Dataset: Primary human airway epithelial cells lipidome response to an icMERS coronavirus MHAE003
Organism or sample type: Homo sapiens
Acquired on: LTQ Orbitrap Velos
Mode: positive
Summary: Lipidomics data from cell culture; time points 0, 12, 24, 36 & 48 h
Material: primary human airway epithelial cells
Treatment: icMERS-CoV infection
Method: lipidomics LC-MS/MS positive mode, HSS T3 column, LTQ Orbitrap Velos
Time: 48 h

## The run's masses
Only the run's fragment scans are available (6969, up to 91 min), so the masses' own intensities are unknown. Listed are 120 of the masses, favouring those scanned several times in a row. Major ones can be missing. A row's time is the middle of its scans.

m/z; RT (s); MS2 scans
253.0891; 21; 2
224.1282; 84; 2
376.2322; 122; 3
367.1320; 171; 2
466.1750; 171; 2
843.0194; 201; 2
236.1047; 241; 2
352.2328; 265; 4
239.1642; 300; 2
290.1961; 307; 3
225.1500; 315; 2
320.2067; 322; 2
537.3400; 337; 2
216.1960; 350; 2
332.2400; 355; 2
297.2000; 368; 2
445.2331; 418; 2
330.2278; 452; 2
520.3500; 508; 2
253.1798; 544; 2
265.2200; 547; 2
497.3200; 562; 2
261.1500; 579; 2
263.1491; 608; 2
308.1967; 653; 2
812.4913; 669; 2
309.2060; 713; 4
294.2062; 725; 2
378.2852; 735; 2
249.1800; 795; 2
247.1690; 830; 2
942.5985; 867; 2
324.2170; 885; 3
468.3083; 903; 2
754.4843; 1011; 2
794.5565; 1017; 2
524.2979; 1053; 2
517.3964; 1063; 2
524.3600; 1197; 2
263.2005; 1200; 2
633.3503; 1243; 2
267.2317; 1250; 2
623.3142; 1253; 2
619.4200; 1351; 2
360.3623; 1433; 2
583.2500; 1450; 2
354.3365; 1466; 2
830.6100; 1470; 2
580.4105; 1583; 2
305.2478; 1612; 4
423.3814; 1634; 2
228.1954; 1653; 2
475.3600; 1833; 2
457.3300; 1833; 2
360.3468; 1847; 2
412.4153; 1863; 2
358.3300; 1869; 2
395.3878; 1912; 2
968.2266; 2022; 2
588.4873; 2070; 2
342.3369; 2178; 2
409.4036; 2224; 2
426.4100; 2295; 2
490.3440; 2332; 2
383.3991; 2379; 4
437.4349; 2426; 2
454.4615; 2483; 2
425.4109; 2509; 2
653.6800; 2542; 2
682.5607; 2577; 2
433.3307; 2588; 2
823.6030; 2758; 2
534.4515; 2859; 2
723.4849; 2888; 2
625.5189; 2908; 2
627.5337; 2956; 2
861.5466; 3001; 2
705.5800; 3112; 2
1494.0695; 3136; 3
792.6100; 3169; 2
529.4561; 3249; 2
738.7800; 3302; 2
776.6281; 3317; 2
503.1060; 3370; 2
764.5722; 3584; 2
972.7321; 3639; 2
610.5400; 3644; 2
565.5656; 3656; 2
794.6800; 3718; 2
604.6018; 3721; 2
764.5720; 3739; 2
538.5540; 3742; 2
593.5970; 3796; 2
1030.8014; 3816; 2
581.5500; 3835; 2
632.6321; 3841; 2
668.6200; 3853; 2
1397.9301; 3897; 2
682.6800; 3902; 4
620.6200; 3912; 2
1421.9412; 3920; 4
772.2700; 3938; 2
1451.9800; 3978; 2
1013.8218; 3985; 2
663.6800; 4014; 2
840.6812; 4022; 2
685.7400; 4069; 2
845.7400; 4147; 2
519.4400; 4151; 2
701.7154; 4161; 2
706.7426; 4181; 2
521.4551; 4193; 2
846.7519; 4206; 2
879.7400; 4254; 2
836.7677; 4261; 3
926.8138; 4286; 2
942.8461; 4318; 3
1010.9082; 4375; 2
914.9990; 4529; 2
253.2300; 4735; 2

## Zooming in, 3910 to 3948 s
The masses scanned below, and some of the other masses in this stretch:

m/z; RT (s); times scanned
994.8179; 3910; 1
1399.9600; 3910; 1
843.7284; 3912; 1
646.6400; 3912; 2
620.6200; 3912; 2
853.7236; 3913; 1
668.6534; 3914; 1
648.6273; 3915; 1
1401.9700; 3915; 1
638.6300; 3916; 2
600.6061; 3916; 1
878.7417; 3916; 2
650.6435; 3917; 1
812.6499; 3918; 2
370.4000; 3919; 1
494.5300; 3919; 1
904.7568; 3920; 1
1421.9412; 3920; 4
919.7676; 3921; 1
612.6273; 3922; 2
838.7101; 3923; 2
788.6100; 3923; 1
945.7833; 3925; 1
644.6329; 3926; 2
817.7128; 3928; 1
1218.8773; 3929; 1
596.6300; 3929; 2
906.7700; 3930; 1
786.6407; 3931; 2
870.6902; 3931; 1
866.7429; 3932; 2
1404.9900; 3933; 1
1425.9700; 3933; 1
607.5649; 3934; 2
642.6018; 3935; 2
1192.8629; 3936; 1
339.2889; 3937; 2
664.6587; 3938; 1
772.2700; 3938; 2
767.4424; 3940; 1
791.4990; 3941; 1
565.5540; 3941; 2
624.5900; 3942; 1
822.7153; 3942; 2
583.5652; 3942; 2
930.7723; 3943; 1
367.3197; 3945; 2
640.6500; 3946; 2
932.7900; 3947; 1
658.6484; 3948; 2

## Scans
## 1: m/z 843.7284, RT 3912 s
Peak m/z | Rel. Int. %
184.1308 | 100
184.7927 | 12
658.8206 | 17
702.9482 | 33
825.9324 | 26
Best ion formula, uncertain: C49H100N2O6P+. This scan alone may not settle the call. Some main peaks are unassigned, so the spectrum may be mixed.

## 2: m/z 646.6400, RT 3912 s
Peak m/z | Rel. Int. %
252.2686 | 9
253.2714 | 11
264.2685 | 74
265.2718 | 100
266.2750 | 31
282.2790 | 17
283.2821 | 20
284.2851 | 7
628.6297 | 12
Best ion formula, uncertain: C43H82NO2+. The selected precursor is its M+2 isotope peak.

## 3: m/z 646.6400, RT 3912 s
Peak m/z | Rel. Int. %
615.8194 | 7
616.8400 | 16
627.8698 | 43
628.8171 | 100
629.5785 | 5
Reads as inorganic or metal-containing ion. This scan alone may not settle the call.

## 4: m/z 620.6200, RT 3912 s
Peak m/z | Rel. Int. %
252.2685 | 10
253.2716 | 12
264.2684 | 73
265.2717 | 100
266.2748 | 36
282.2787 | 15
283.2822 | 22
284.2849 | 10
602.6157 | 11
Reads as inorganic or metal-containing ion. This scan alone may not settle the call.

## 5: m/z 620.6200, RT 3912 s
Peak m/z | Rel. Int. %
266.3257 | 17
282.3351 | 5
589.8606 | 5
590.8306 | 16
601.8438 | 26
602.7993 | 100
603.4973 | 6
Reads as inorganic or metal-containing ion.

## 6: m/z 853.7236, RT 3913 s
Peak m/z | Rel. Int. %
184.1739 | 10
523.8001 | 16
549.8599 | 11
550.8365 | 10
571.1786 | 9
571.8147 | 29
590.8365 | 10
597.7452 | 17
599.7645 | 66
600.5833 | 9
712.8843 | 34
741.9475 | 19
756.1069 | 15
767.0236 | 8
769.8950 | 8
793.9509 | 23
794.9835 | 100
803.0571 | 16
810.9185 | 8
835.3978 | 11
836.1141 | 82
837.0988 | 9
Best ion formula, uncertain: C50H97N2O8+. This ion alone may not settle the call. Some main peaks are unassigned, so the spectrum may be mixed.

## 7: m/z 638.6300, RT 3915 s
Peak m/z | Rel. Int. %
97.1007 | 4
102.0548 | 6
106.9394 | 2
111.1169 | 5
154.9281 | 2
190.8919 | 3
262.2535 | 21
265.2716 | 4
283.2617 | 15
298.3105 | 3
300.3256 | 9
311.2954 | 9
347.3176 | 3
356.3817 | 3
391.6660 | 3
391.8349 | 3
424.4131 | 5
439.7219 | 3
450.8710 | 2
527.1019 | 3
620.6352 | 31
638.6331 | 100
Fragments with one fitting formula: 111.1169 C8H15+, 102.0548 C4H8NO2+, 97.1007 C7H13+. No formula scored well. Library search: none.

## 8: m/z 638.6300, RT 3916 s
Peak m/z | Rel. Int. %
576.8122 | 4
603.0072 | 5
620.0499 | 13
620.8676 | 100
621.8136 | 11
Reads as inorganic or metal-containing ion.

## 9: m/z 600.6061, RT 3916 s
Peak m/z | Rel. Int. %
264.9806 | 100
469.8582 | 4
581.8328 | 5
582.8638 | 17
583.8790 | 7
Reads as inorganic or metal-containing ion.

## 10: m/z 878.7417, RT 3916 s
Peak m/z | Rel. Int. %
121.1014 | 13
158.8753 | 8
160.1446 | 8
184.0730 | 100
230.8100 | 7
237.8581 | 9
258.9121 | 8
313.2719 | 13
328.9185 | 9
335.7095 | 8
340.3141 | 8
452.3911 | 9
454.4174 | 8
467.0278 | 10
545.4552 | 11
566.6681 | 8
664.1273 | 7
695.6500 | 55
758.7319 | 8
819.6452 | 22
Fragments with one fitting formula: 160.1446 C7H18N3O+, 121.1014 C9H13+. No formula scored well. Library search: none.

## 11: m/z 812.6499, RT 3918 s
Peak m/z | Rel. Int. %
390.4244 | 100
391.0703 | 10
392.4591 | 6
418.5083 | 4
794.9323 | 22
The ion is C47H91NO7P+. This scan alone may not settle the call.

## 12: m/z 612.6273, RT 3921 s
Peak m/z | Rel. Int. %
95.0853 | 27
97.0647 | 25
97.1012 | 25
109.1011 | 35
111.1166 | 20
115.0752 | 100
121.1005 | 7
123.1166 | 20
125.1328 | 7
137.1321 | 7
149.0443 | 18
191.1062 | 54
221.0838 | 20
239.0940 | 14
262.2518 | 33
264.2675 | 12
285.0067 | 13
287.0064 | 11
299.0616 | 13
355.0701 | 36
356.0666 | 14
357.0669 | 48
Fragments with one fitting formula: 137.1321 C10H17+, 125.1328 C9H17+, 123.1166 C9H15+, 121.1005 C9H13+, 111.1166 C8H15+, 109.1011 C8H13+, 97.1012 C7H13+, 95.0853 C7H11+. No formula scored well. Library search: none.

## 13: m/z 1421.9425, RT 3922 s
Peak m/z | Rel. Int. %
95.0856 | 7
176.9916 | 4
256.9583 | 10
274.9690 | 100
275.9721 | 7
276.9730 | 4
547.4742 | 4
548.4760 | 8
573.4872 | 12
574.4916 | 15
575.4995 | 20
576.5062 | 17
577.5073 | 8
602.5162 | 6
Best ion formula, uncertain: C77H140NaO17P2+.
Peak assignments: 95.0856 C7H11+; 176.9916 C3H7NaO5P+; 256.9583 C3H8NaO8P2+; 274.9690 C3H10NaO9P2+

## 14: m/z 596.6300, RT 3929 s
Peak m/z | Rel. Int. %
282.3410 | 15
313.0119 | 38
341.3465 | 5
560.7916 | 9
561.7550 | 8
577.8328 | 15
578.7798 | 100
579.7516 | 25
Reads as inorganic or metal-containing ion.

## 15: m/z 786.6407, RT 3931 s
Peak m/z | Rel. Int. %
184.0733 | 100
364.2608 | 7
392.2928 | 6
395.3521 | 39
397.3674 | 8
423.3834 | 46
A weak lead: PE O-40:2, C45H88NO7P, [M+H]+.
Peak assignments: 184.0733 C5H15NO4P+; 364.2608 C18H39NO4P+; 395.3521 C25H47O3+; 397.3674 C25H49O3+; 423.3834 C27H51O3+

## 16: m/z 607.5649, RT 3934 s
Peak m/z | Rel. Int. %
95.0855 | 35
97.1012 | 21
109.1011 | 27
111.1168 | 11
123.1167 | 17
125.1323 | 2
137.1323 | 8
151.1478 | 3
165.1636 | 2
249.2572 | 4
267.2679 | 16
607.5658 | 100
The ion is C39H75O4+.
Peak assignments: 95.0855 C7H11+; 97.1012 C7H13+; 109.1011 C8H13+; 111.1168 C8H15+; 123.1167 C9H15+; 125.1323 C9H17+; 137.1323 C10H17+; 151.1478 C11H19+; 165.1636 C12H21+; 249.2572 C18H33+; 267.2679 C18H35O+; 607.5658 C39H75O4+ precursor

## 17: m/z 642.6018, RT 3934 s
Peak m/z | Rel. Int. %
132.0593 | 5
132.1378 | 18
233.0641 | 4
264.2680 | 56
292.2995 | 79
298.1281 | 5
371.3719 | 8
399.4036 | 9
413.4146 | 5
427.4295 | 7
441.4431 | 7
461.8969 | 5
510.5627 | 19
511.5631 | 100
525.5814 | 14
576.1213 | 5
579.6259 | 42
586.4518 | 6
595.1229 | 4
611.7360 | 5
Best ion formula, uncertain: C39H80NO5+.
Peak assignments: 132.1378 C7H18NO+; 264.2680 C18H34N+; 292.2995 C20H38N+; 510.5627 C34H72NO+

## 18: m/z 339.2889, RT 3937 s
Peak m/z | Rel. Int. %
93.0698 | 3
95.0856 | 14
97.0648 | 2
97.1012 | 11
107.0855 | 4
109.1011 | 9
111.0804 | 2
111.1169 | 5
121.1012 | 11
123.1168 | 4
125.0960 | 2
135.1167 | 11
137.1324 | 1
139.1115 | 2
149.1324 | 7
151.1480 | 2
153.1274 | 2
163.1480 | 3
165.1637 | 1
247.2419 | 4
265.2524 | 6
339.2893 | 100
Likely formula C21H40O4 ([M+H-H2O]+, ion C21H39O3+).
Peak assignments: 93.0698 C7H9+; 95.0856 C7H11+; 97.0648 C6H9O+; 97.1012 C7H13+; 107.0855 C8H11+; 109.1011 C8H13+; 111.0804 C7H11O+; 111.1169 C8H15+; 121.1012 C9H13+; 123.1168 C9H15+; 125.0960 C8H13O+; 135.1167 C10H15+; 137.1324 C10H17+; 139.1115 C9H15O+; 149.1324 C11H17+; 151.1480 C11H19+; 153.1274 C10H17O+; 163.1480 C12H19+; 165.1637 C12H21+; 247.2419 C18H31+ (loss of C3H8O3); 265.2524 C18H33O+ (loss of C3H6O2); 339.2893 C21H39O3+ precursor

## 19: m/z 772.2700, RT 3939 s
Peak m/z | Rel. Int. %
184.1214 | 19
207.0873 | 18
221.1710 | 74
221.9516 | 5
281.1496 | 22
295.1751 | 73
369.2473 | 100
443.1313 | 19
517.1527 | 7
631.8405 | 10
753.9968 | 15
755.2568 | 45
Reads as siloxane background ion. This scan alone may not settle the call.

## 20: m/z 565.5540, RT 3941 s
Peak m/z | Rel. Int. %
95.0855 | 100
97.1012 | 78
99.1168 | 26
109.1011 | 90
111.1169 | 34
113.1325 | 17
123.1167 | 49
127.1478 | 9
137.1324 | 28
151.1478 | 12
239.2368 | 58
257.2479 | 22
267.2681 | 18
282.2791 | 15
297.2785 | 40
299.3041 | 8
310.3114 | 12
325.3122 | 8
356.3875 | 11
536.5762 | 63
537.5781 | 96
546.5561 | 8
Fragments with one fitting formula: 151.1478 C11H19+, 137.1324 C10H17+, 127.1478 C9H19+, 123.1167 C9H15+, 113.1325 C8H17+, 111.1169 C8H15+, 109.1011 C8H13+, 99.1168 C7H15+, 97.1012 C7H13+, 95.0855 C7H11+. No formula scored well. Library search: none.

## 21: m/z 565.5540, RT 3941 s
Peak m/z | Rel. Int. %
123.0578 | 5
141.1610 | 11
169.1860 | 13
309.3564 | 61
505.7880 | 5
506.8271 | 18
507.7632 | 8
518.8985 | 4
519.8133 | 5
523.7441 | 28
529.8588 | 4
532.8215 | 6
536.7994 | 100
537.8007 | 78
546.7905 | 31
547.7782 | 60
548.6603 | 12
Reads as inorganic or metal-containing ion.

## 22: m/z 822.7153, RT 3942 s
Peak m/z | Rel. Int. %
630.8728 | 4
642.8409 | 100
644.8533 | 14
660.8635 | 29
The ion is C50H96NO7+. This scan alone may not settle the call. Some main peaks are unassigned, so the spectrum may be mixed.

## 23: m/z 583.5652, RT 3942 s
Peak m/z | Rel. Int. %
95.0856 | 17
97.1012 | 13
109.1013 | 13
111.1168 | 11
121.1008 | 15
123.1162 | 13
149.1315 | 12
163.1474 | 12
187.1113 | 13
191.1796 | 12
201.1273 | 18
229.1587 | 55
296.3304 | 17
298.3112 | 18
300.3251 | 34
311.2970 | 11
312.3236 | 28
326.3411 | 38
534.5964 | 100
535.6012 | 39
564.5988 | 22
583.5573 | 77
Fragments with one fitting formula: 163.1474 C12H19+, 123.1162 C9H15+, 121.1008 C9H13+, 111.1168 C8H15+, 109.1013 C8H13+, 97.1012 C7H13+, 95.0856 C7H11+. No formula scored well. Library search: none.

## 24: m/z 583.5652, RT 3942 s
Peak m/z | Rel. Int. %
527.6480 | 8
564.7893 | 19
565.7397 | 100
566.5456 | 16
Reads as inorganic or metal-containing ion.

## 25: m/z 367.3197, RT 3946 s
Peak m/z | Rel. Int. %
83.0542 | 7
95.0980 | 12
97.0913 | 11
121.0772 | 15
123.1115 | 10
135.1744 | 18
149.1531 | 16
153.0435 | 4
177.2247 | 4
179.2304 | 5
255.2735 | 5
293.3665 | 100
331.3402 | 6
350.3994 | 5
The ion is C23H43O3+. This scan alone may not settle the call. Some main peaks are unassigned, so the spectrum may be mixed.

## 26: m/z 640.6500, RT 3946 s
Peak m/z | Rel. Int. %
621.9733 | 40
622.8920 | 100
Reads as inorganic or metal-containing ion.

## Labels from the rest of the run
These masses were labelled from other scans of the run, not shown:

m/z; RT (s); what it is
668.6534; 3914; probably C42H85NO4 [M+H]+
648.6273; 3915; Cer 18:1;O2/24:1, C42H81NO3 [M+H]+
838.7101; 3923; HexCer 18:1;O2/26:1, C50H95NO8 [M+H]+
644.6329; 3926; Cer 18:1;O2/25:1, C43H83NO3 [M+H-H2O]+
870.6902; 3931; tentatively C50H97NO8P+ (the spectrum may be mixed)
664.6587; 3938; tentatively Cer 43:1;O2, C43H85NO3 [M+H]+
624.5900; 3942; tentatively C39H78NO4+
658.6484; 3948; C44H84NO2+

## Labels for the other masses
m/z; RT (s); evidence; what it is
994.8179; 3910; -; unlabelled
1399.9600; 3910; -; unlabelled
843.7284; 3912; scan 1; tentatively C49H100N2O6P+ (the spectrum may be mixed)
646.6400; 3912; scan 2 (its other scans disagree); perhaps an isotope peak of C43H82NO2+
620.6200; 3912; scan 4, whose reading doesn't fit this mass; unlabelled
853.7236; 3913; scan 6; tentatively C50H97N2O8+ (the spectrum may be mixed)
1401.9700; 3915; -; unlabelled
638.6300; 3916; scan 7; unlabelled
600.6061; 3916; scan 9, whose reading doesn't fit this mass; unlabelled
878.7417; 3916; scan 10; unlabelled
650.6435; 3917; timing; probably [M+H-H2O]+ of the molecule that gives 668.6534 (C42H85NO4)
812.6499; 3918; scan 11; probably C47H91NO7P+
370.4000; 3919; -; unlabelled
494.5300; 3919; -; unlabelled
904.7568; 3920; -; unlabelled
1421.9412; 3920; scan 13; tentatively C77H140NaO17P2+
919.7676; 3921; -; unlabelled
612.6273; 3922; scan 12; unlabelled
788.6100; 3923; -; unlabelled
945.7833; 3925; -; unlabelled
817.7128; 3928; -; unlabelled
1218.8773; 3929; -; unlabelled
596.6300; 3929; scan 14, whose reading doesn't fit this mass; unlabelled
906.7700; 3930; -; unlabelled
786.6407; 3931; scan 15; tentatively PE O-40:2, C45H88NO7P [M+H]+
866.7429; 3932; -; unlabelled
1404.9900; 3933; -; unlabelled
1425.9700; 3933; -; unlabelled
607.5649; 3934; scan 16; C39H75O4+
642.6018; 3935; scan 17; tentatively C39H80NO5+
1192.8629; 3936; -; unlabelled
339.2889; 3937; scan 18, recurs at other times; probably C21H40O4 [M+H-H2O]+ (perhaps background, or a peak's tail)
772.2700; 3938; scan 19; probably a siloxane background ion
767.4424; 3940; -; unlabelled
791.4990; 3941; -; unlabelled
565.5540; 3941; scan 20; unlabelled
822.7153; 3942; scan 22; probably C50H96NO7+ (the spectrum may be mixed)
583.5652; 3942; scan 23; unlabelled
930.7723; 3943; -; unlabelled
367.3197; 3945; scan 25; probably C23H43O3+ (the spectrum may be mixed)
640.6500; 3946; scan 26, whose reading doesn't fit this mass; unlabelled
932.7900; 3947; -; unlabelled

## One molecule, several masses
- At 3914 s, 2 masses probably come from one molecule, C42H85NO4: 668.6534 [M+H]+ and 650.6435 [M+H-H2O]+.